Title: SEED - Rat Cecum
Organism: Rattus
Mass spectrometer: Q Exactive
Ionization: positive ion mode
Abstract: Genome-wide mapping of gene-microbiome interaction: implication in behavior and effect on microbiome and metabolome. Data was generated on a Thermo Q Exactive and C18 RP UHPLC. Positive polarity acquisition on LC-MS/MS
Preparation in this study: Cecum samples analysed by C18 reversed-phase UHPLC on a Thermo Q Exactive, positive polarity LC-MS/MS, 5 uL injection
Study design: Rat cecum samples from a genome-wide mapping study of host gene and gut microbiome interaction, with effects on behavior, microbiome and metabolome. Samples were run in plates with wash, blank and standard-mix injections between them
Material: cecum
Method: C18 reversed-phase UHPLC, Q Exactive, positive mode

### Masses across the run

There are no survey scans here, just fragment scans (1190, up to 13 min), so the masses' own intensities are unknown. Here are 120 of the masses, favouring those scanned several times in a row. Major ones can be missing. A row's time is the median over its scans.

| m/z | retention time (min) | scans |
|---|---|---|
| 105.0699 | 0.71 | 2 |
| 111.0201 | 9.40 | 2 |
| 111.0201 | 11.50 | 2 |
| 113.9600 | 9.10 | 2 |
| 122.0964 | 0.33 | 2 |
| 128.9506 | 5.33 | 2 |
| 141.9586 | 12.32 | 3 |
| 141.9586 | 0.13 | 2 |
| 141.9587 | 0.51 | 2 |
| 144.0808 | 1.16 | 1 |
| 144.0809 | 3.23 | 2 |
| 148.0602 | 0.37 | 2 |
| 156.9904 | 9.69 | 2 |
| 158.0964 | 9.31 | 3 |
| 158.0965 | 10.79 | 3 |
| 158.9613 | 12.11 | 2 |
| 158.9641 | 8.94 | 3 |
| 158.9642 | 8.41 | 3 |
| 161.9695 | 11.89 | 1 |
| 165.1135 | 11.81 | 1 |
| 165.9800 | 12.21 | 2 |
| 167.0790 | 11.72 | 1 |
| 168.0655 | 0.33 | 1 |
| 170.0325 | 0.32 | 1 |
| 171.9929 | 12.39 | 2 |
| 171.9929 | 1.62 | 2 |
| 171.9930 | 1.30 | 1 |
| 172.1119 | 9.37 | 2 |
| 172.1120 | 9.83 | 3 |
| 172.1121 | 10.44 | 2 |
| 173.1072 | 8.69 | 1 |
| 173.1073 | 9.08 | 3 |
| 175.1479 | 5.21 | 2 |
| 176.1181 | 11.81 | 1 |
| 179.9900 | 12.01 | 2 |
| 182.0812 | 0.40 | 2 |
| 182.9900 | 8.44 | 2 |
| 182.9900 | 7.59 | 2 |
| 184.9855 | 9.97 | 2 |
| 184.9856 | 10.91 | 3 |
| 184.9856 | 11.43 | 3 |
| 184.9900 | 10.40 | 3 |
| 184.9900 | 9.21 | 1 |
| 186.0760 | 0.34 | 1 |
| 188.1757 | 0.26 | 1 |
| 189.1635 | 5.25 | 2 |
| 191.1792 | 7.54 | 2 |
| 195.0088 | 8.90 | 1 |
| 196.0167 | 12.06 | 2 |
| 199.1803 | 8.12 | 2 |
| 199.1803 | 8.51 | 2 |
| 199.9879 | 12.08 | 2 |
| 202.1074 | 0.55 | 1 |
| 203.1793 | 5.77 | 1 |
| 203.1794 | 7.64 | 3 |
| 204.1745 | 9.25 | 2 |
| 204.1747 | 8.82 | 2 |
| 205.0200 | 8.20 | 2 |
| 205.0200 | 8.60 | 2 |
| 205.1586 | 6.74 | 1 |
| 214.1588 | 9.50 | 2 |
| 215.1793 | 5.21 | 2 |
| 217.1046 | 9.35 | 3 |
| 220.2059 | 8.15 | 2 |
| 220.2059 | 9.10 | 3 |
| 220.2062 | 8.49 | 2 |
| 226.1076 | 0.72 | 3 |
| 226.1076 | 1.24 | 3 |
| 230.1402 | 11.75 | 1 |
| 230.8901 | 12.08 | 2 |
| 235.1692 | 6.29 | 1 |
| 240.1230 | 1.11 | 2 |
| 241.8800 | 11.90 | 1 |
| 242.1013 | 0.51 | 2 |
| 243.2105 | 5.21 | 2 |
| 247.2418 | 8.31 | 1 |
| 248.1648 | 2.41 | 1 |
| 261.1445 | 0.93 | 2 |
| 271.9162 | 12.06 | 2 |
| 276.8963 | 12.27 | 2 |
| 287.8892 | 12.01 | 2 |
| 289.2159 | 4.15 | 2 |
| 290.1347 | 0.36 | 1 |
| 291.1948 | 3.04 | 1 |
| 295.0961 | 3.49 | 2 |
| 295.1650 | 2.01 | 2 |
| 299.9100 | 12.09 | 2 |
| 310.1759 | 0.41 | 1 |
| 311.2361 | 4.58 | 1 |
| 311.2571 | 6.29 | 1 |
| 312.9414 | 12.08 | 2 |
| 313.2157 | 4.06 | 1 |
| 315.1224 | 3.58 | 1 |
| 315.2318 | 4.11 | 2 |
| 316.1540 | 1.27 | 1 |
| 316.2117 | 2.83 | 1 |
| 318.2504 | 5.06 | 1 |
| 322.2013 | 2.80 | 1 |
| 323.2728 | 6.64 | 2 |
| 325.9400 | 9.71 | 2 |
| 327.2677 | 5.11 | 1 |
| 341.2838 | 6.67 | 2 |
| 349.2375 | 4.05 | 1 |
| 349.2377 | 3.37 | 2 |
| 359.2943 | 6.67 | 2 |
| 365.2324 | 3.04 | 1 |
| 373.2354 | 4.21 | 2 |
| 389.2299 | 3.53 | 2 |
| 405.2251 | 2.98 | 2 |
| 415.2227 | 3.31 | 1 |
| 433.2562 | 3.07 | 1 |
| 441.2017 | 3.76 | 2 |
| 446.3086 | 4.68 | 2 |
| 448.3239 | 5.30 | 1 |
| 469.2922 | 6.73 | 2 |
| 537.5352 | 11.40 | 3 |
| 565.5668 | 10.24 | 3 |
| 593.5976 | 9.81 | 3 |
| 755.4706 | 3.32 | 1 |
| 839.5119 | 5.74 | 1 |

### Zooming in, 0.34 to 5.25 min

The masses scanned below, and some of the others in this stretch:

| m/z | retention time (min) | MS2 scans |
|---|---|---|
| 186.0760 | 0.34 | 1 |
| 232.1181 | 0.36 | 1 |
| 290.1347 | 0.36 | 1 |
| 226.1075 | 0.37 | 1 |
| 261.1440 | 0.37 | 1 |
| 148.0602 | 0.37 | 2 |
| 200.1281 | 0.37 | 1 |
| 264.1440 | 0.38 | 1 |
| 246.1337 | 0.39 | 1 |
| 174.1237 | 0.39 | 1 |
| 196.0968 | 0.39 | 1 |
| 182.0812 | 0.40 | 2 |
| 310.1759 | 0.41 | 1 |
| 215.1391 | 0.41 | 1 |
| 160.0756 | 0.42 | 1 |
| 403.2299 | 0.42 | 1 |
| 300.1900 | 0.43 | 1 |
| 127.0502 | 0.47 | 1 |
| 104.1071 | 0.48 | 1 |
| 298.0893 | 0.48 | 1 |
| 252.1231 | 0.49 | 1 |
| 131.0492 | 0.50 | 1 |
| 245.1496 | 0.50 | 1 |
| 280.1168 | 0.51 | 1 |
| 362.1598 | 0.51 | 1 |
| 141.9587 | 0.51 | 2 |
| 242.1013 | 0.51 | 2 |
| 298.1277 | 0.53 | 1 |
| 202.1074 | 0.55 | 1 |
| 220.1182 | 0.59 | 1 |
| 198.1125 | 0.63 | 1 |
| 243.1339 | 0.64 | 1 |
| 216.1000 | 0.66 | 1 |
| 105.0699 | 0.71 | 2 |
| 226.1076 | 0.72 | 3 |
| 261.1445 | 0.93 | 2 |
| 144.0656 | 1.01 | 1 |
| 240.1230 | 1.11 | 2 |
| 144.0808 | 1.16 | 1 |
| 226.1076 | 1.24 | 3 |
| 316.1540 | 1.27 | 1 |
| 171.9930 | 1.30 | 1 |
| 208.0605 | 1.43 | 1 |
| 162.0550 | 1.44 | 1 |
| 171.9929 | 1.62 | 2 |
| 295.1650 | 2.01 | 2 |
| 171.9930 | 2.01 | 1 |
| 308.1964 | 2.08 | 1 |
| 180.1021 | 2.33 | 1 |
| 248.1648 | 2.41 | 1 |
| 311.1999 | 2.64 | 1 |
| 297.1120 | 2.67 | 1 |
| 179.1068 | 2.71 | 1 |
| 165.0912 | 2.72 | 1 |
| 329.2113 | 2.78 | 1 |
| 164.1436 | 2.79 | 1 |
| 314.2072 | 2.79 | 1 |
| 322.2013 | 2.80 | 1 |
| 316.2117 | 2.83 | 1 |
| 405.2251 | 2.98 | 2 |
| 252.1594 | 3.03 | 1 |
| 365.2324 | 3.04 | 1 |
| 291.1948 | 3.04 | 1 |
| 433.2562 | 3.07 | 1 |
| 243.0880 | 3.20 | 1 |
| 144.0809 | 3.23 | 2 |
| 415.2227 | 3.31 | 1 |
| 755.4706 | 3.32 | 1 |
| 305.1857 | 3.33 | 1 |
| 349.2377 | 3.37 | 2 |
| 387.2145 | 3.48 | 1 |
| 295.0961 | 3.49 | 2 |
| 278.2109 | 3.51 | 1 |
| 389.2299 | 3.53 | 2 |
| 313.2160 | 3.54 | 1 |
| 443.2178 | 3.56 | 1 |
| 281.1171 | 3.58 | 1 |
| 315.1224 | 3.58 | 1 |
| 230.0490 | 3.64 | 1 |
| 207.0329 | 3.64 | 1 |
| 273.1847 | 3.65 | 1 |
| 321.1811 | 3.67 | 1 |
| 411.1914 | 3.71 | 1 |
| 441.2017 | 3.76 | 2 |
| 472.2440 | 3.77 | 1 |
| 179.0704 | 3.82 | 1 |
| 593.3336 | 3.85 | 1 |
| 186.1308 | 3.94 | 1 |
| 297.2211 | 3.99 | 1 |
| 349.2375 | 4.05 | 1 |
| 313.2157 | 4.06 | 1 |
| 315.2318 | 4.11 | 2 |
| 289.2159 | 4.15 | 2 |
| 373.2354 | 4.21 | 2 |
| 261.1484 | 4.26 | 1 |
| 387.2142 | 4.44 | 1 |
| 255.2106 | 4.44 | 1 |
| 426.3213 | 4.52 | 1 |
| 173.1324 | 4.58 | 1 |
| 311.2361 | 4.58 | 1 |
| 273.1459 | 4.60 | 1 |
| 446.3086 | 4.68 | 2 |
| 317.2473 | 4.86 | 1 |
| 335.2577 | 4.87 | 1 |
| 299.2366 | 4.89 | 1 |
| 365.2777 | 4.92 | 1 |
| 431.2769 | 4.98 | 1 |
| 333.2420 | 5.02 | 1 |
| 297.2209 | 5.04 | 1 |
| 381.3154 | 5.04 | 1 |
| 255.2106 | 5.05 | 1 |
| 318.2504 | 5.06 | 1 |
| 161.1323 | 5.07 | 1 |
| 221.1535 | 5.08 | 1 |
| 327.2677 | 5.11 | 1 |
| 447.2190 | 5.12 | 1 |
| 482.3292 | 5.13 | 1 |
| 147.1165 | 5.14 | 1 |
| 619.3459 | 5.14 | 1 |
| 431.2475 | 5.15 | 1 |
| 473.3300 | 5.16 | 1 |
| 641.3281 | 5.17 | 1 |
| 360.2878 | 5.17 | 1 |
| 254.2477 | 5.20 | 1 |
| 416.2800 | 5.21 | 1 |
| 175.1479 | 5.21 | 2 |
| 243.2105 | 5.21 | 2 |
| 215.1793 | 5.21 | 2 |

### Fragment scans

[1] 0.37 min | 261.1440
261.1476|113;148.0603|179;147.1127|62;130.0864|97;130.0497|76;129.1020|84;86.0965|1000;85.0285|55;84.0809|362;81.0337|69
[M+H]+ of C11H20N2O5. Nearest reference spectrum Leu-Glu, CC(C)CC(N)C(=O)NC(CCC(=O)O)C(=O)O; the fit is partial, so an isomer is as likely.
Fragment ions: 148.0603: C5H10NO4+ (loss of C6H11NO); 147.1127: C6H15N2O2+ (loss of C5H6O3); 130.0864: C6H12NO2+ (loss of C5H9NO3); 130.0497: C5H8NO3+ (loss of C6H13NO2); 129.1020: C6H13N2O+ (loss of C5H8O4); 86.0965: C5H12N+ (loss of C6H9NO5); 85.0285: C4H5O2+ (loss of C7H16N2O3); 84.0809: C5H10N+ (loss of C6H11NO5)

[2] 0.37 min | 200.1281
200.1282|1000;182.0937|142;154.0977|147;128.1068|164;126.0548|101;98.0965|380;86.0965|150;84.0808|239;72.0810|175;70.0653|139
The ion is C10H18NO3+.
Fragment ions: 200.1282: C10H18NO3+ precursor; 182.0937: C10H14O3+•; 128.1068: C7H14NO+ (loss of C3H4O2); 126.0548: C6H8NO2+ (loss of C4H10O); 98.0965: C6H12N+ (loss of C4H6O3); 86.0965: C5H12N+ (loss of C5H6O3); 84.0808: C5H10N+ (loss of C5H8O3); 72.0810: C4H10N+ (loss of C6H8O3); 70.0653: C4H8N+ (loss of C6H10O3)

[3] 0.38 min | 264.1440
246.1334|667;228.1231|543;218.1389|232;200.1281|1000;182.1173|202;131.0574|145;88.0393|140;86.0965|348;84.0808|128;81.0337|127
Likely formula C11H21NO6 ([M+H]+, ion C11H22NO6+). Class: Carboxylic acids and derivatives.
Possible structures for C11H21NO6 [M+H]+ (probability): CC(C)CC(NCC(=O)C(O)C(O)CO)C(=O)O: 0.19; CC(C)CC(NCC1(O)OCC(O)C1O)C(=O)O (in silico): 0.06; something else: 0.75
Fragment ions: 246.1334: C11H20NO5+ (loss of H2O); 228.1231: C11H18NO4+ (loss of 2 H2O); 218.1389: C10H20NO4+ (loss of CH2O2); 200.1281: C10H18NO3+ (loss of CH2O2 + H2O); 182.1173: C10H16NO2+; 88.0393: C3H6NO2+ (loss of C8H16O4); 86.0965: C5H12N+ (loss of C6H10O6); 84.0808: C5H10N+ (loss of C6H12O6); 81.0337: C5H5O+

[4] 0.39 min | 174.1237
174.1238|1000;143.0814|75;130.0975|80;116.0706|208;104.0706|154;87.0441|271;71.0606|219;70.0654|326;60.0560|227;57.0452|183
Likely formula C7H15N3O2 ([M+H]+, ion C7H16N3O2+).
Possible structures for C7H15N3O2 [M+H]+ (probability): CN=C(NC)NCCCC(=O)O (in silico): 0.21; something else: 0.79
Fragment ions: 174.1238: C7H16N3O2+ precursor; 143.0814: C6H11N2O2+ (loss of CH5N); 130.0975: C5H12N3O+ (loss of C2H4O); 116.0706: C5H10NO2+ (loss of C2H6N2); 104.0706: C4H10NO2+ (loss of C3H6N2); 87.0441: C4H7O2+ (loss of C3H9N3); 71.0606: C3H7N2+ (loss of C4H9NO2); 70.0654: C4H8N+ (loss of C3H8N2O2); 57.0452: C2H5N2+ (loss of C5H11NO2)

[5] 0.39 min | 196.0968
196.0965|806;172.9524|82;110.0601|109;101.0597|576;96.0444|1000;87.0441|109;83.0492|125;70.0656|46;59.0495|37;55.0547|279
The ion is C10H14NO3+.
Possible structures for C10H13NO3 [M+H]+ (probability): 5-(4-oxo-1-pyridinyl)pentanoic acid, O=C(O)CCCCn1ccc(=O)cc1: 0.07; O=C([O-])CCCC[n+]1cccc(O)c1 (in silico): 0.03; something else: 0.90
Fragment ions: 196.0965: C10H14NO3+ precursor; 110.0601: C6H8NO+ (loss of C4H6O2); 101.0597: C5H9O2+ (loss of C5H5NO); 96.0444: C5H6NO+ (loss of C5H8O2); 87.0441: C4H7O2+ (loss of C6H7NO); 83.0492: C5H7O+ (loss of C5H7NO2); 70.0656: C4H8N+ (loss of C6H6O3); 55.0547: C4H7+ (loss of C6H7NO3)

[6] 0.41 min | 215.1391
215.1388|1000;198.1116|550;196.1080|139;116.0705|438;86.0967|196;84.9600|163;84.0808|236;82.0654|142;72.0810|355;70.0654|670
Likely formula C10H18N2O3 ([M+H]+, ion C10H19N2O3+).
Possible structures for C10H18N2O3 [M+H]+ (probability): 1-(4-amino-2-methylbutanoyl)pyrrolidine-2-carboxylic acid, CC(CCN)C(=O)N1CCCC1C(=O)O: 0.07; 1-(5-aminopentanoyl)pyrrolidine-2-carboxylic acid, NCCCCC(=O)N1CCCC1C(=O)O (in silico): 0.06; something else: 0.87
Fragment ions: 215.1388: C10H19N2O3+ precursor; 198.1116: C10H16NO3+ (loss of NH3); 116.0705: C5H10NO2+ (loss of C5H9NO); 86.0967: C5H12N+ (loss of C5H7NO3); 84.0808: C5H10N+ (loss of C5H9NO3); 82.0654: C5H8N+ (loss of C5H11NO3); 72.0810: C4H10N+ (loss of C6H9NO3); 70.0654: C4H8N+ (loss of C6H11NO3)

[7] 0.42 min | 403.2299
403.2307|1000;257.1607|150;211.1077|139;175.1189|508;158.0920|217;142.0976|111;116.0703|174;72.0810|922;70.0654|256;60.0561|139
Likely formula C16H30N6O6 ([M+H]+, ion C16H31N6O6+). Class: Polypeptides.
Fragment ions: 403.2307: C16H31N6O6+ precursor; 257.1607: C11H21N4O3+ (loss of C5H10N2O3); 211.1077: C10H15N2O3+ (loss of C6H16N4O3); 175.1189: C6H15N4O2+; 158.0920: C6H12N3O2+; 142.0976: C6H12N3O+; 116.0703: C5H10NO2+; 72.0810: C4H10N+; 70.0654: C4H8N+

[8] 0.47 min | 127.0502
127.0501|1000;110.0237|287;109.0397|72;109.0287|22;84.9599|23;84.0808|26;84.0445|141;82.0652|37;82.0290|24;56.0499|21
Thymine, C5H6N2O2, [M+H]+, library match (level 2). SMILES Cc1cnc(O)nc1O.
Fragment ions: 127.0501: C5H7N2O2+ precursor; 110.0237: C5H4NO2+ (loss of NH3); 109.0397: C5H5N2O+ (loss of H2O); 84.0445: C4H6NO+ (loss of HNCO); 82.0290: C4H4NO+ (loss of CH3NO); 56.0499: C3H6N+ (loss of C2HNO2)

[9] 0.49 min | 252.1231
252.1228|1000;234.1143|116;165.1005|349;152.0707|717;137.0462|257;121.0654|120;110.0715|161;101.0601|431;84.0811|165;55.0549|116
The ion is C13H18NO4+.
Fragment ions: 252.1228: C13H18NO4+ precursor; 152.0707: C8H10NO2+ (loss of C5H8O2); 137.0462: C7H7NO2+•; 121.0654: C8H9O+ (loss of C5H9NO3); 101.0601: C5H9O2+ (loss of C8H9NO2); 84.0811: C5H10N+ (loss of C8H8O4); 55.0549: C4H7+ (loss of C9H11NO4)

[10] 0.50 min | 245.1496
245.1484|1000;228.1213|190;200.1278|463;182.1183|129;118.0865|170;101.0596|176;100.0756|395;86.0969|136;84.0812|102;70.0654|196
The ion is C11H21N2O4+. Class: Carboxylic acids and derivatives.
Fragment ions: 245.1484: C11H21N2O4+ precursor; 200.1278: C10H18NO3+ (loss of CH3NO); 182.1183: C10H16NO2+ (loss of CH5NO2); 118.0865: C5H12NO2+ (loss of C6H9NO2); 101.0596: C5H9O2+ (loss of C6H12N2O2); 100.0756: C5H10NO+ (loss of C6H11NO3); 86.0969: C5H12N+ (loss of C6H9NO4); 84.0812: C5H10N+ (loss of C6H11NO4); 70.0654: C4H8N+ (loss of C7H13NO4)

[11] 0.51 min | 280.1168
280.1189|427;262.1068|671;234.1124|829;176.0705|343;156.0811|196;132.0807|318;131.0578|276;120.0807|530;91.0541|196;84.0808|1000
The ion is C14H18NO5+. Class: Carboxylic acids and derivatives.
Fragment ions: 280.1189: C14H18NO5+ precursor; 262.1068: C14H16NO4+ (loss of H2O); 234.1124: C13H16NO3+ (loss of CH2O2); 176.0705: C10H10NO2+ (loss of C4H8O3); 156.0811: C11H10N+ (loss of C3H8O5); 132.0807: C9H10N+ (loss of C5H8O5); 120.0807: C8H10N+ (loss of C6H8O5); 91.0541: C7H7+ (loss of C7H11NO5); 84.0808: C5H10N+ (loss of C9H8O5)

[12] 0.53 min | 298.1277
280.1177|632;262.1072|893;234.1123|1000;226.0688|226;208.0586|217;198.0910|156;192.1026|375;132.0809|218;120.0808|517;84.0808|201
Best ion formula, uncertain: C14H20NO6+.
Fragment ions: 280.1177: C14H18NO5+ (loss of H2O); 262.1072: C14H16NO4+ (loss of 2 H2O); 234.1123: C13H16NO3+ (loss of CH2O2 + H2O); 198.0910: C13H12NO+; 192.1026: C11H14NO2+ (loss of C3H6O4); 132.0809: C9H10N+ (loss of C5H10O6); 120.0808: C8H10N+ (loss of C6H10O6); 84.0808: C5H10N+

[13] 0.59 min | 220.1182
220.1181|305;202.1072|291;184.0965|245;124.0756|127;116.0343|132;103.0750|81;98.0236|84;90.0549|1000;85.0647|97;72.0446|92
pantothenic acid, C9H17NO5, [M+H]+, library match (level 2). SMILES CC(C)(CO)C(O)C(=O)NCCC(=O)O.
Fragment ions: 220.1181: C9H18NO5+ precursor; 202.1072: C9H16NO4+ (loss of H2O); 184.0965: C9H14NO3+ (loss of 2 H2O); 124.0756: C7H10NO+; 116.0343: C4H6NO3+ from *C(=O)NCCC(=O)O; 103.0750: C5H11O2+ from *C(O)C(C)(C)CO; 98.0236: C4H4NO2+; 90.0549: C3H8NO2+ (loss of C6H10O3); 85.0647: C5H9O+ (loss of C4H9NO4); 72.0446: C3H6NO+ (loss of C6H12O4)

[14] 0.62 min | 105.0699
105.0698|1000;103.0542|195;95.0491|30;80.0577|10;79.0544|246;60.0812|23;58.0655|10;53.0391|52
The ion is C8H9+.
Fragment ions: 105.0698: C8H9+ precursor; 79.0544: C6H7+ (loss of C2H2); 53.0391: C4H5+ (loss of C4H4)

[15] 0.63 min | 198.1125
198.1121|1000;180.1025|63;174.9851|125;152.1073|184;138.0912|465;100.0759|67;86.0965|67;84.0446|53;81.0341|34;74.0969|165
The ion is C10H16NO3+.
Fragment ions: 198.1121: C10H16NO3+ precursor; 180.1025: C10H14NO2+ (loss of H2O); 152.1073: C9H14NO+ (loss of CH2O2); 138.0912: C8H12NO+ (loss of C2H4O2); 100.0759: C5H10NO+ (loss of C5H6O2); 86.0965: C5H12N+ (loss of C5H4O3); 84.0446: C4H6NO+ (loss of C6H10O2); 81.0341: C5H5O+ (loss of C5H11NO2); 74.0969: C4H12N+ (loss of C6H4O3)

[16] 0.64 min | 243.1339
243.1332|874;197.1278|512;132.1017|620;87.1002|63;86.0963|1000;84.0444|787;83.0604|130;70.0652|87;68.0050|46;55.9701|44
The ion is C11H19N2O4+. Class: Carboxylic acids and derivatives.
Fragment ions: 243.1332: C11H19N2O4+ precursor; 197.1278: C10H17N2O2+ (loss of CH2O2); 132.1017: C6H14NO2+ (loss of C5H5NO2); 86.0963: C5H12N+ (loss of C6H7NO4); 84.0444: C4H6NO+ (loss of C7H13NO3); 83.0604: C4H7N2+ (loss of C7H12O4); 70.0652: C4H8N+ (loss of C7H11NO4)

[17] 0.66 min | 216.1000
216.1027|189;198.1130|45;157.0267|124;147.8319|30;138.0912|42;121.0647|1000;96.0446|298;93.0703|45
The ion is C11H15NNaO2+. This ion alone may not settle the call.
Fragment ions: 157.0267: C8H6NaO2+ (loss of C3H9N); 138.0912: C8H12NO+ (loss of C3H3NaO); 121.0647: C8H9O+ (loss of C3H6NNaO); 96.0446: C5H6NO+ (loss of C6H9NaO); 93.0703: C7H9+ (loss of C4H6NNaO2)

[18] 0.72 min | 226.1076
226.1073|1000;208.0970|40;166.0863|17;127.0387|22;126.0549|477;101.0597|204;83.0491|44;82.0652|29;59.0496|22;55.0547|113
Likely formula C11H15NO4 ([M+H]+, ion C11H16NO4+).
Possible structures for C11H15NO4 [M+H]+ (probability): 5-(3-hydroxy-2-methyl-4-oxo-1-pyridinyl)pentanoic acid, Cc1c(O)c(=O)ccn1CCCCC(=O)O: 0.17; Cc1cc(O)cc(=O)n1CCCCC(=O)O (in silico): 0.06; something else: 0.77
Fragment ions: 226.1073: C11H16NO4+ precursor; 208.0970: C11H14NO3+ (loss of H2O); 127.0387: C6H7O3+ (loss of C5H9NO); 126.0549: C6H8NO2+ (loss of C5H8O2); 101.0597: C5H9O2+ (loss of C6H7NO2); 83.0491: C5H7O+ (loss of C6H9NO3); 82.0652: C5H8N+ (loss of C6H8O4); 59.0496: C3H7O+ (loss of C8H9NO3); 55.0547: C4H7+ (loss of C7H9NO4)

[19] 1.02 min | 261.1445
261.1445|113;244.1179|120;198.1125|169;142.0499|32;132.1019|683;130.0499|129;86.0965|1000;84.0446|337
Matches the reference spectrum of gamma-Glutamylleucine. Formula C11H20N2O5, ion [M+H]+, structure CC(C)CC(NC(=O)CCC(N)C(=O)O)C(=O)O. Isomers are not excluded. Class: Organic acids and derivatives > Carboxylic acids and derivatives.
Fragment ions: 261.1445: C11H21N2O5+ precursor; 244.1179: C11H18NO5+ (loss of NH3); 198.1125: C10H16NO3+ (loss of CH5NO2); 142.0499: C6H8NO3+ (loss of C5H13NO2); 132.1019: C6H14NO2+ (loss of C5H7NO3); 130.0499: C5H8NO3+ (loss of C6H13NO2); 86.0965: C5H12N+ (loss of C6H9NO5); 84.0446: C4H6NO+ (loss of C7H15NO4)

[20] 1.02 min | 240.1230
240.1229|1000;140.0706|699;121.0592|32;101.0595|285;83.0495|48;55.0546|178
The ion is C12H18NO4+.
Possible structures for C12H17NO4 [M+H]+ (probability): CCc1c(O)c(=O)ccn1CCCCC(=O)O (in silico): 0.17; something else: 0.83
Fragment ions: 240.1229: C12H18NO4+ precursor; 140.0706: C7H10NO2+ (loss of C5H8O2); 101.0595: C5H9O2+ (loss of C7H9NO2); 83.0495: C5H7O+ (loss of C7H11NO3); 55.0546: C4H7+ (loss of C8H11NO4)

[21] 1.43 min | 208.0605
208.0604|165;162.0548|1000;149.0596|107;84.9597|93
Likely formula C10H9NO4 ([M+H]+, ion C10H10NO4+).
Fragment ions: 208.0604: C10H10NO4+ precursor; 162.0548: C9H8NO2+ (loss of CH2O2); 149.0596: C9H9O2+ (loss of CHNO2)

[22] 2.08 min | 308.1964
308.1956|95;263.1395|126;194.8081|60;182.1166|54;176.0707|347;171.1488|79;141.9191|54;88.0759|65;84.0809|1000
The ion is C16H26N3O3+.
Fragment ions: 308.1956: C16H26N3O3+ precursor; 263.1395: C14H19N2O3+ (loss of C2H7N); 182.1166: C10H16NO2+ (loss of C6H10N2O); 176.0707: C10H10NO2+ (loss of C6H16N2O); 171.1488: C9H19N2O+ (loss of C7H7NO2); 88.0759: C4H10NO+; 84.0809: C5H10N+

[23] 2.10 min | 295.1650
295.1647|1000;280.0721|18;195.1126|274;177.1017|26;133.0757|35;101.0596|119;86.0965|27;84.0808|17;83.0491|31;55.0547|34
The ion is C15H23N2O4+.
Fragment ions: 295.1647: C15H23N2O4+ precursor; 195.1126: C10H15N2O2+ (loss of C5H8O2); 177.1017: C10H13N2O+ (loss of C5H10O3); 133.0757: C8H9N2+ (loss of C7H14O4); 101.0596: C5H9O2+ (loss of C10H14N2O2); 86.0965: C5H12N+; 84.0808: C5H10N+; 83.0491: C5H7O+; 55.0547: C4H7+

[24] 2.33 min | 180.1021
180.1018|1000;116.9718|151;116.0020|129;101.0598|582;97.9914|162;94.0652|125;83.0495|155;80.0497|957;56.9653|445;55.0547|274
The ion is C10H14NO2+.
Possible structures for C10H14NO2 [M]+ (probability): carboxybutylpyridinium, O=C(O)CCCC[n+]1ccccc1: 0.29; something else: 0.71
Fragment ions: 180.1018: C10H14NO2+ precursor; 101.0598: C5H9O2+ (loss of C5H5N); 94.0652: C6H8N+ (loss of C4H6O2); 83.0495: C5H7O+ (loss of C5H7NO); 80.0497: C5H6N+ (loss of C5H8O2); 55.0547: C4H7+ (loss of C6H7NO2)

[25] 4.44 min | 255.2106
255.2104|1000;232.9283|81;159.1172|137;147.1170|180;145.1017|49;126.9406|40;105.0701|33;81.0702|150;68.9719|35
Best ion formula, uncertain: C19H27+.
Fragment ions: 255.2104: C19H27+ precursor; 159.1172: C12H15+ (loss of C7H12); 147.1170: C11H15+ (loss of C8H12); 145.1017: C11H13+ (loss of C8H14); 105.0701: C8H9+ (loss of C11H18); 81.0702: C6H9+ (loss of C13H18)

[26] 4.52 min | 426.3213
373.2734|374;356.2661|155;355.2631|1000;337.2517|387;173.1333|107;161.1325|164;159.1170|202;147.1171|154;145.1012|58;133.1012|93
Tentative: cholic acid (C24H40O5, [M+NH4]+), CC(CCC(=O)O)C1CCC2C3C(O)CC4CC(O)CCC4(C)C3CC(O)C12C, or a close isomer.
Fragment ions: 373.2734: C24H37O3+ (loss of 2 H2O + NH3); 355.2631: C24H35O2+; 337.2517: C24H33O+; 173.1333: C13H17+; 161.1325: C12H17+; 159.1170: C12H15+; 147.1171: C11H15+; 145.1012: C11H13+; 133.1012: C10H13+

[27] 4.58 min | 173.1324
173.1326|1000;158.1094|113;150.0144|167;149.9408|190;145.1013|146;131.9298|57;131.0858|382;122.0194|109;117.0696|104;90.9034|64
The ion is C13H17+.
Possible structures (probability): 1,4,4-trimethyl-2,3-dihydronaphthalen-1-ol, CC1(C)CCC(C)(O)c2ccccc21 as [M+H-H2O]+: 0.18; 1,1,6-Trimethyl-1,2-dihydronaphthalene, Cc1ccc2c(c1)C=CCC2(C)C as [M+H]+: 0.06; 2-(5,6,7,8-tetrahydronaphthalen-2-yl)propan-2-ol, CC(C)(O)c1ccc2c(c1)CCCC2 as [M+H-H2O]+: 0.05; something else: 0.71
Fragment ions: 173.1326: C13H17+ precursor; 158.1094: C12H14+•; 145.1013: C11H13+ (loss of C2H4); 131.0858: C10H11+ (loss of C3H6); 117.0696: C9H9+ (loss of C4H8)

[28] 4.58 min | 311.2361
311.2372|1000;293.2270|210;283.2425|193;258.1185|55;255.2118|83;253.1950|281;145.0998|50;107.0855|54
The ion is C22H31O+.
Fragment ions: 311.2372: C22H31O+ precursor; 293.2270: C22H29+ (loss of H2O); 283.2425: C21H31+ (loss of CO); 253.1950: C19H25+ (loss of C3H6O); 107.0855: C8H11+

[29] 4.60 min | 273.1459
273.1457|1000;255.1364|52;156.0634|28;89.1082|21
The ion is C15H22NaO3+.
Fragment ions: 273.1457: C15H22NaO3+ precursor; 255.1364: C15H20NaO2+ (loss of H2O)

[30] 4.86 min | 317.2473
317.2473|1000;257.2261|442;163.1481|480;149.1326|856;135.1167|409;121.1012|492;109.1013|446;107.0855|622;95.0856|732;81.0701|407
The ion is C21H33O2+.
Fragment ions: 317.2473: C21H33O2+ precursor; 257.2261: C19H29+ (loss of C2H4O2); 163.1481: C12H19+ (loss of C9H14O2); 149.1326: C11H17+ (loss of C10H16O2); 135.1167: C10H15+ (loss of C11H18O2); 121.1012: C9H13+ (loss of C12H20O2); 109.1013: C8H13+; 107.0855: C8H11+; 95.0856: C7H11+; 81.0701: C6H9+

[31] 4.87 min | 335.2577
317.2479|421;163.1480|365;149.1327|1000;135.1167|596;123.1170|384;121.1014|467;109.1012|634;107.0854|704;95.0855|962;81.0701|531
The ion is C21H35O3+.
Fragment ions: 317.2479: C21H33O2+ (loss of H2O); 163.1480: C12H19+ (loss of C9H16O3); 149.1327: C11H17+ (loss of C10H18O3); 135.1167: C10H15+; 123.1170: C9H15+; 121.1014: C9H13+; 109.1012: C8H13+; 107.0854: C8H11+; 95.0855: C7H11+; 81.0701: C6H9+

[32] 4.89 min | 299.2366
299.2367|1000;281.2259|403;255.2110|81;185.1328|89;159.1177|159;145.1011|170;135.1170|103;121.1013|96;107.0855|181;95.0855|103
The ion is C21H31O+. Class: Steroids and steroid derivatives.
Fragment ions: 299.2367: C21H31O+ precursor; 281.2259: C21H29+ (loss of H2O); 255.2110: C19H27+ (loss of C2H4O); 185.1328: C14H17+ (loss of C7H14O); 159.1177: C12H15+ (loss of C9H16O); 145.1011: C11H13+ (loss of C10H18O); 135.1170: C10H15+ (loss of C11H16O); 121.1013: C9H13+ (loss of C12H18O); 107.0855: C8H11+ (loss of C13H20O); 95.0855: C7H11+

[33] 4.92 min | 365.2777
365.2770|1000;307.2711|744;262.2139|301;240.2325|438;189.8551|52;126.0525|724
[M+Na]+ of C19H38N2O3: Lauramidopropyl betaine, CCCCCCCCCCCC(=O)NCCC[N+](C)(C)CC(=O)[O-], or an isomer much like it. Class: Carboxylic acids and derivatives.
Fragment ions: 365.2770: C19H38N2NaO3+ precursor; 307.2711: C17H36N2NaO+ (loss of C2H2O2); 262.2139: C15H29NNaO+ (loss of C4H9NO2); 240.2325: C15H30NO+ (loss of C4H8NNaO2); 126.0525: C4H9NNaO2+

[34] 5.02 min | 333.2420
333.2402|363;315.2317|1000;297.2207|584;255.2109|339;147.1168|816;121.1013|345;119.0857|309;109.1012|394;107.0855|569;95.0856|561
Likely formula C21H32O3 ([M+H]+, ion C21H33O3+).
Possible structures for C21H32O3 [M+H]+ (probability): Alfaxalone, CC(=O)C1CCC2C3CCC4CC(O)CCC4(C)C3C(=O)CC12C: 0.24; CC(=O)C1CCC2C3CCC4CCC(O)CC4(C)C3C(=O)CC12C: 0.06; CC(=O)C1CCC2C3CCC4CCCC(O)C4(C)C3C(=O)CC12C: 0.05; CC(=O)C1CCC2C3CCC4CC(O)C(=O)CC4(C)C3CCC12C: 0.05; CC(=O)C1CCC2(C)C(CCC3C4CCC(=O)OC4(C)CCC32)C1 (in silico): 0.03; something else: 0.57
Fragment ions: 333.2402: C21H33O3+ precursor; 315.2317: C21H31O2+ (loss of H2O); 297.2207: C21H29O+ (loss of 2 H2O); 255.2109: C19H27+ (loss of C2H6O3); 147.1168: C11H15+ (loss of C10H18O3); 121.1013: C9H13+; 119.0857: C9H11+; 109.1012: C8H13+; 107.0855: C8H11+; 95.0856: C7H11+

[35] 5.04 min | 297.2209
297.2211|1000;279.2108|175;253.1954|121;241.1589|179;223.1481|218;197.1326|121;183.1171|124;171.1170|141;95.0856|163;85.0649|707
Appears at about the same time as scan 34, and the two masses fit one molecule, C21H32O3, as [M+H]+ there and [M+H-2H2O]+ here. So this ion is probably C21H29O+.
Fragment ions: 297.2211: C21H29O+ precursor; 279.2108: C21H27+ (loss of H2O); 253.1954: C19H25+ (loss of C2H4O); 241.1589: C17H21O+ (loss of C4H8); 223.1481: C17H19+ (loss of C4H10O); 197.1326: C15H17+ (loss of C6H12O); 183.1171: C14H15+ (loss of C7H14O); 171.1170: C13H15+ (loss of C8H14O); 95.0856: C7H11+; 85.0649: C5H9O+

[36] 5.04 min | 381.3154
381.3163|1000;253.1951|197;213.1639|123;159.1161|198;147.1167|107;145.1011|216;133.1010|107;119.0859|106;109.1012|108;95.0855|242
The ion is C27H41O+. Class: Steroids and steroid derivatives.
Fragment ions: 381.3163: C27H41O+ precursor; 253.1951: C19H25+ (loss of C8H16O); 213.1639: C16H21+ (loss of C11H20O); 159.1161: C12H15+; 147.1167: C11H15+; 145.1011: C11H13+; 133.1010: C10H13+; 119.0859: C9H11+; 109.1012: C8H13+; 95.0855: C7H11+

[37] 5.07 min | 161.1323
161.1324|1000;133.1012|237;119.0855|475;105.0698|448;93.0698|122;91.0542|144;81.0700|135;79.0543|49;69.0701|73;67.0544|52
The ion is C12H17+.
Fragment ions: 161.1324: C12H17+ precursor; 133.1012: C10H13+ (loss of C2H4); 119.0855: C9H11+ (loss of C3H6); 105.0698: C8H9+ (loss of C4H8); 93.0698: C7H9+ (loss of C5H8); 91.0542: C7H7+ (loss of C5H10); 81.0700: C6H9+ (loss of C6H8); 79.0543: C6H7+ (loss of C6H10); 69.0701: C5H9+ (loss of C7H8); 67.0544: C5H7+ (loss of C7H10)

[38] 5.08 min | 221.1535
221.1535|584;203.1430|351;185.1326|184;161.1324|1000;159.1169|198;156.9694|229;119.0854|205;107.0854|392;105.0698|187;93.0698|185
The ion is C14H21O2+.
Fragment ions: 221.1535: C14H21O2+ precursor; 203.1430: C14H19O+ (loss of H2O); 185.1326: C14H17+ (loss of 2 H2O); 161.1324: C12H17+ (loss of C2H4O2); 159.1169: C12H15+ (loss of C2H6O2); 119.0854: C9H11+ (loss of C5H10O2); 107.0854: C8H11+ (loss of C6H10O2); 105.0698: C8H9+ (loss of C6H12O2); 93.0698: C7H9+ (loss of C7H12O2)

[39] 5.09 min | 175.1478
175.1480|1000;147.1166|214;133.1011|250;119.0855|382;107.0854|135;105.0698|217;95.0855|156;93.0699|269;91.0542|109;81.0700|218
The ion is C13H19+.
Fragment ions: 175.1480: C13H19+ precursor; 147.1166: C11H15+ (loss of C2H4); 133.1011: C10H13+ (loss of C3H6); 119.0855: C9H11+ (loss of C4H8); 107.0854: C8H11+ (loss of C5H8); 105.0698: C8H9+ (loss of C5H10); 95.0855: C7H11+ (loss of C6H8); 93.0699: C7H9+ (loss of C6H10); 91.0542: C7H7+ (loss of C6H12); 81.0700: C6H9+ (loss of C7H10)

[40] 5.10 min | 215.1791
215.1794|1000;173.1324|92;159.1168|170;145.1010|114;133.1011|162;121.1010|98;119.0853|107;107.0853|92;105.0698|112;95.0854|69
The ion is C16H23+.
Fragment ions: 215.1794: C16H23+ precursor; 173.1324: C13H17+ (loss of C3H6); 159.1168: C12H15+ (loss of C4H8); 145.1010: C11H13+ (loss of C5H10); 133.1011: C10H13+ (loss of C6H10); 121.1010: C9H13+ (loss of C7H10); 119.0853: C9H11+ (loss of C7H12); 107.0853: C8H11+ (loss of C8H12); 105.0698: C8H9+ (loss of C8H14); 95.0854: C7H11+ (loss of C9H12)

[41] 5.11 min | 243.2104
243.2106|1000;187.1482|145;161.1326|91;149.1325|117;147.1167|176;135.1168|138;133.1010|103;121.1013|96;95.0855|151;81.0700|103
The ion is C18H27+.
Fragment ions: 243.2106: C18H27+ precursor; 187.1482: C14H19+ (loss of C4H8); 161.1326: C12H17+ (loss of C6H10); 149.1325: C11H17+ (loss of C7H10); 147.1167: C11H15+ (loss of C7H12); 135.1168: C10H15+ (loss of C8H12); 133.1010: C10H13+ (loss of C8H14); 121.1013: C9H13+ (loss of C9H14); 95.0855: C7H11+ (loss of C11H16); 81.0700: C6H9+ (loss of C12H18)

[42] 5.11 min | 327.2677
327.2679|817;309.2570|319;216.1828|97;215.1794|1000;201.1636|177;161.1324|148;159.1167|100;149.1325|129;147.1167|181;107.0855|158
The ion is C23H35O+.
Fragment ions: 327.2679: C23H35O+ precursor; 309.2570: C23H33+ (loss of H2O); 215.1794: C16H23+ (loss of C7H12O); 201.1636: C15H21+ (loss of C8H14O); 161.1324: C12H17+ (loss of C11H18O); 159.1167: C12H15+ (loss of C11H20O); 149.1325: C11H17+ (loss of C12H18O); 147.1167: C11H15+ (loss of C12H20O); 107.0855: C8H11+

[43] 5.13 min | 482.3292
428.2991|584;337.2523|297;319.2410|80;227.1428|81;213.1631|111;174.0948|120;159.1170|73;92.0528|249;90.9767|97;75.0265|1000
Tentatively CSCCNC(=O)CCC(C)C1CCC2C3C(O)CC4CC(O)CCC4(C)C3CC(O)C12C (C27H47NO4S, [M+H]+). Class: Steroids and steroid derivatives.
Possible structures for C27H47NO4S [M+H]+ (probability): CSCCNC(=O)CCC(C)C1CCC2C3C(O)CC4CC(O)CCC4(C)C3CC(O)C12C: 0.51; CSCCNC(=O)CCC(C)C1CCC2C3C(O)C(O)C4CC(O)CCC4(C)C3CCC12C: 0.23; something else: 0.26
Fragment ions: 428.2991: C27H42NOS+ (loss of 3 H2O); 337.2523: C24H33O+; 319.2410: C24H31+; 227.1428: C16H19O+; 213.1631: C16H21+; 174.0948: C8H16NOS+; 159.1170: C12H15+; 92.0528: C3H10NS+; 75.0265: C3H7S+

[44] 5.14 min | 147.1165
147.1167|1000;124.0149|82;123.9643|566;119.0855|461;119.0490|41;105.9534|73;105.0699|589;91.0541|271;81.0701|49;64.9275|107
Best ion formula, uncertain: C11H15+.
Fragment ions: 147.1167: C11H15+ precursor; 119.0855: C9H11+ (loss of C2H4); 105.0699: C8H9+ (loss of C3H6); 91.0541: C7H7+ (loss of C4H8); 81.0701: C6H9+ (loss of C5H6)

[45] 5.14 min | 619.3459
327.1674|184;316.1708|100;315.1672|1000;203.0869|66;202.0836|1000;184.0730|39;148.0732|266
Likely Stercobilinogen, CCC1C(=O)NC(Cc2[nH]c(Cc3[nH]c(CC4NC(=O)C(C)C4CC)c(C)c3CCC(=O)O)c(CCC(=O)O)c2C)C1C (C33H48N4O6, [M+Na]+).
Possible structures for C33H48N4O6 [M+Na]+ (probability): Stercobilinogen, CCC1C(=O)NC(Cc2[nH]c(Cc3[nH]c(CC4NC(=O)C(C)C4CC)c(C)c3CCC(=O)O)c(CCC(=O)O)c2C)C1C: 0.77; something else: 0.23
Fragment ions: 327.1674: C17H24N2NaO3+; 202.0836: C10H13NNaO2+; 148.0732: C7H11NNaO+

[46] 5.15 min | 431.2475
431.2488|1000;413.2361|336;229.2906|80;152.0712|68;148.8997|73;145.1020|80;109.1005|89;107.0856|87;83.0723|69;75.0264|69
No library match. No confident formula. Mass differences fit H2O to 413.2361. Fragments with one fitting formula: 107.0856 C8H11+.

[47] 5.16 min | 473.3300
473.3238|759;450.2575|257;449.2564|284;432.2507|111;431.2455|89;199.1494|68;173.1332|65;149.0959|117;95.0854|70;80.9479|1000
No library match. No confident formula. Fragments with one fitting formula: 149.0959 C10H13O+, 95.0854 C7H11+.

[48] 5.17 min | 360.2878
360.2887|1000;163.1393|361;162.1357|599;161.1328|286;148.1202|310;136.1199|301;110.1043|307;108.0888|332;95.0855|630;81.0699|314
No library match. No confident formula. Fragments with one fitting formula: 95.0855 C7H11+, 81.0699 C6H9+.

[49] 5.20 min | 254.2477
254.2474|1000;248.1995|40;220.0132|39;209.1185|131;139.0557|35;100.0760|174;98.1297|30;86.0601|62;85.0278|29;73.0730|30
Best ion formula, uncertain: C16H32NO+.

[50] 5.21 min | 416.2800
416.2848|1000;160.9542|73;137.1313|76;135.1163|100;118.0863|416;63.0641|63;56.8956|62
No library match. Tentative formulas, best first: C25H38NO4+ 0.36. Fragments with one fitting formula: 135.1163 C10H15+, 118.0863 C5H12NO2+.

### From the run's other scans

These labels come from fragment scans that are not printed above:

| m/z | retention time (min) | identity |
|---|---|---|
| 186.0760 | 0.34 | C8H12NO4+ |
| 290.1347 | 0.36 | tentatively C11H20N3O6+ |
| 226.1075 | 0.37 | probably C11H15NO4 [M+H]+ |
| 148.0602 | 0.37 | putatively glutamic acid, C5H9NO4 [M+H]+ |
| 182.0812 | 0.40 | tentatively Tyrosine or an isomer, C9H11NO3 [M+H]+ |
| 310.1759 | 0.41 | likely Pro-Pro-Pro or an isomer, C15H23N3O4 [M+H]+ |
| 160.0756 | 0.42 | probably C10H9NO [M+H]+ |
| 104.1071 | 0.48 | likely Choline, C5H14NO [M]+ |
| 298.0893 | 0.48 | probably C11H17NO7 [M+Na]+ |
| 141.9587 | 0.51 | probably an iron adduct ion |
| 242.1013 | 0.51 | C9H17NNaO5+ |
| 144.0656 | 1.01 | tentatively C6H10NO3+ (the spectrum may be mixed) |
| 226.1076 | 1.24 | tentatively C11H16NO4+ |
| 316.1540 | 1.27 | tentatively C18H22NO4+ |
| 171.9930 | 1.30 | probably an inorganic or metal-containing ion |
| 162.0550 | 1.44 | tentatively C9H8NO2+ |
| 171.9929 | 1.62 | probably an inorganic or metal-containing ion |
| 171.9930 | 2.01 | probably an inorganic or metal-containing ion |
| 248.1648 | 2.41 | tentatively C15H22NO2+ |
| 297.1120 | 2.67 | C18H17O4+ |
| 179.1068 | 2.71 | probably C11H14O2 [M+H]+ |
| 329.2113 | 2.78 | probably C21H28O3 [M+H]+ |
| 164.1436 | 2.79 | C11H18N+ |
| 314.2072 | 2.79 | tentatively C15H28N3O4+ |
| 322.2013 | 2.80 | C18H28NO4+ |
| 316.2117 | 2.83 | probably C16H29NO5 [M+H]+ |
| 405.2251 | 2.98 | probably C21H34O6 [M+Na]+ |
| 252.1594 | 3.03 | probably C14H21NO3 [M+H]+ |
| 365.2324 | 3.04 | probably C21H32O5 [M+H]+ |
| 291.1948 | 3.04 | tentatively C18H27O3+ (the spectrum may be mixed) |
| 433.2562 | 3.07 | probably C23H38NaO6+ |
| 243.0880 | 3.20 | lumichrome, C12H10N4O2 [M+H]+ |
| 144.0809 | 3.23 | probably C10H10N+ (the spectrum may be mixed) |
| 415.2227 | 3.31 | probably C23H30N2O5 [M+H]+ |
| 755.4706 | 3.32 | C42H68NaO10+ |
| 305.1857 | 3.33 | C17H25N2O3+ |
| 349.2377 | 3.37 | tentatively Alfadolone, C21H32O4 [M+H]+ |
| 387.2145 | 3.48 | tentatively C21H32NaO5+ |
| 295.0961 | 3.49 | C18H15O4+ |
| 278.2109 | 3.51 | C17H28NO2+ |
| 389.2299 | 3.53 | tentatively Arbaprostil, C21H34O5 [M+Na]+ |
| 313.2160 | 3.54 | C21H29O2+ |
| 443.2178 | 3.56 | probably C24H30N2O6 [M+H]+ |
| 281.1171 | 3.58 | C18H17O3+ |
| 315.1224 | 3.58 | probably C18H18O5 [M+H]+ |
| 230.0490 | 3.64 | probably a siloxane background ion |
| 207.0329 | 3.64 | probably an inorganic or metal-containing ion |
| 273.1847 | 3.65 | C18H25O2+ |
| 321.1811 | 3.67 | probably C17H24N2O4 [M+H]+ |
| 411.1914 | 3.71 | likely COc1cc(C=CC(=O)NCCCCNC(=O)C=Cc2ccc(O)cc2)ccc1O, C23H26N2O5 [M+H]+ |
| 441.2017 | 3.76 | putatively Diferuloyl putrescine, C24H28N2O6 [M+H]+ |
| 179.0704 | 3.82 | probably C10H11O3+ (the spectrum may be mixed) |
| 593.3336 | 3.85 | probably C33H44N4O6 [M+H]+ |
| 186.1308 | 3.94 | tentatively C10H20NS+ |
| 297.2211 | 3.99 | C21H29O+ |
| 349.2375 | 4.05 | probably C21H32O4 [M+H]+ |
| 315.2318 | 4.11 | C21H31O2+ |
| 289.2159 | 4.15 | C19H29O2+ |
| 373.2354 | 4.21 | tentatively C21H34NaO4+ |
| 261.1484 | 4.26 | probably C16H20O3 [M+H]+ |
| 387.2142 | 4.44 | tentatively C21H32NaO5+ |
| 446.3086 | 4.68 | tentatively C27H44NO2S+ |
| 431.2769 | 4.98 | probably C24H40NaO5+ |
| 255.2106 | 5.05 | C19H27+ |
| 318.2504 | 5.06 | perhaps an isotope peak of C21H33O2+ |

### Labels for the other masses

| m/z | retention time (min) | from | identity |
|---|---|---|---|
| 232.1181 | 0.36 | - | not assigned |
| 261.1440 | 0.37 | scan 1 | tentatively Leu-Glu or an isomer, C11H20N2O5 [M+H]+ |
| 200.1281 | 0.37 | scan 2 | C10H18NO3+ |
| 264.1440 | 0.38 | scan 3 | probably C11H21NO6 [M+H]+ |
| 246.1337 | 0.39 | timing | probably [M+H-H2O]+ of the molecule that gives 264.1440 (C11H21NO6) |
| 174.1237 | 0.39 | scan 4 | probably C7H15N3O2 [M+H]+ |
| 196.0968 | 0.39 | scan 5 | C10H14NO3+ |
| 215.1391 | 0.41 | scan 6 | probably C10H18N2O3 [M+H]+ |
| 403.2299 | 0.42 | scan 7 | probably C16H30N6O6 [M+H]+ |
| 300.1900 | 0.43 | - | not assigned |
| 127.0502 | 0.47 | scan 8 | putatively Thymine, C5H6N2O2 [M+H]+ |
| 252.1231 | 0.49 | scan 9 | C13H18NO4+ |
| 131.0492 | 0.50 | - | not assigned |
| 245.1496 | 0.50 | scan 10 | C11H21N2O4+ |
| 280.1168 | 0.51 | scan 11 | C14H18NO5+ |
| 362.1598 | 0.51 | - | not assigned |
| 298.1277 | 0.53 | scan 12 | tentatively C14H20NO6+ |
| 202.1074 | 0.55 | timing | probably [M+H-H2O]+ of the molecule that gives 220.1182 (putatively pantothenic acid) |
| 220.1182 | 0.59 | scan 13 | putatively pantothenic acid, C9H17NO5 [M+H]+ |
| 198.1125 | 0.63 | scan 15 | C10H16NO3+ |
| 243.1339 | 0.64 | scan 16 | C11H19N2O4+ |
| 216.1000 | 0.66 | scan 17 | probably C11H15NNaO2+ |
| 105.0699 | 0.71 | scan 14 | C8H9+ |
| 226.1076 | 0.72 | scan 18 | probably C11H15NO4 [M+H]+ |
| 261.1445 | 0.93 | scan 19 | putatively gamma-Glutamylleucine or an isomer, C11H20N2O5 [M+H]+ |
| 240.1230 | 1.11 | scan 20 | C12H18NO4+ |
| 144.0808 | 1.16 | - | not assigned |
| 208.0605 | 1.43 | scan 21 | probably C10H9NO4 [M+H]+ |
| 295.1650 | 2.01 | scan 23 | C15H23N2O4+ |
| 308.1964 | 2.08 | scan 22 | C16H26N3O3+ |
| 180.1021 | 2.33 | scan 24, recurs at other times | C10H14NO2+ (perhaps background, or a peak's tail) |
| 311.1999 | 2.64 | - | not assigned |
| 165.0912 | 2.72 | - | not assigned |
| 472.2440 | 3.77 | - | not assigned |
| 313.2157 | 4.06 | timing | probably [M+H-2H2O]+ of the molecule that gives 349.2375 (C21H32O4) |
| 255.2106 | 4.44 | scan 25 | tentatively C19H27+ |
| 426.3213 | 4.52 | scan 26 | tentatively cholic acid or an isomer, C24H40O5 [M+NH4]+ |
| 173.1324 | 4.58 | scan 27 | C13H17+ |
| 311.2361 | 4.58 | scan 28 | C22H31O+ |
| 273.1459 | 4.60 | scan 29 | C15H22NaO3+ |
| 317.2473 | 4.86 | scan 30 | C21H33O2+ |
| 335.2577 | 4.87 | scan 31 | C21H35O3+ |
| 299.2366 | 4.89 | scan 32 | C21H31O+ |
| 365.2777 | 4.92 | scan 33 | Lauramidopropyl betaine or an isomer, C19H38N2O3 [M+Na]+, usually a lab contaminant |
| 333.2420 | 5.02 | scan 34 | probably C21H32O3 [M+H]+ |
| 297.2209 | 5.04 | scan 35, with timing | probably [M+H-2H2O]+ of the molecule that gives 333.2420 (C21H32O3) |
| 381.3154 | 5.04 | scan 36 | C27H41O+ |
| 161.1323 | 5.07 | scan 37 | C12H17+ |
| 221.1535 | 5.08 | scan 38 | C14H21O2+ |
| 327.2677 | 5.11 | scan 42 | C23H35O+ |
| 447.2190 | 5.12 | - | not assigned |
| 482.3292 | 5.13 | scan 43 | tentatively CSCCNC(=O)CCC(C)C1CCC2C3C(O)CC4CC(O)CCC4(C)C3CC(O)C12C, C27H47NO4S [M+H]+ |
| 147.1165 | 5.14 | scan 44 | tentatively C11H15+ |
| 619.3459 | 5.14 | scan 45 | likely Stercobilinogen, C33H48N4O6 [M+Na]+ |
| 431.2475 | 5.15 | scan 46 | not assigned |
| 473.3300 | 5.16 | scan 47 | not assigned |
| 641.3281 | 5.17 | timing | probably [M+2Na-H]+ of the molecule that gives 619.3459 (likely Stercobilinogen) |
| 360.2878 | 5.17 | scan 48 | not assigned |
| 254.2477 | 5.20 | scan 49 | tentatively C16H32NO+ |
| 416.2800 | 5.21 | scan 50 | not assigned |
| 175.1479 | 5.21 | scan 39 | C13H19+ |
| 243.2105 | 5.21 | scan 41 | C18H27+ |
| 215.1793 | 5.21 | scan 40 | C16H23+ |

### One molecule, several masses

- At 0.38 min, 2 masses probably come from one molecule, C11H21NO6: 264.1440 [M+H]+ and 246.1337 [M+H-H2O]+.
- At 0.59 min, 2 masses probably come from one molecule, putatively pantothenic acid (C9H17NO5): 220.1182 [M+H]+ and 202.1074 [M+H-H2O]+.
- At 4.05 min, 2 masses probably come from one molecule, C21H32O4: 349.2375 [M+H]+ and 313.2157 [M+H-2H2O]+.
- At 5.02 min, 2 masses probably come from one molecule, C21H32O3: 333.2420 [M+H]+ and 297.2209 [M+H-2H2O]+.
- At 5.14 min, 2 masses probably come from one molecule, likely Stercobilinogen (C33H48N4O6): 619.3459 [M+Na]+ and 641.3281 [M+2Na-H]+.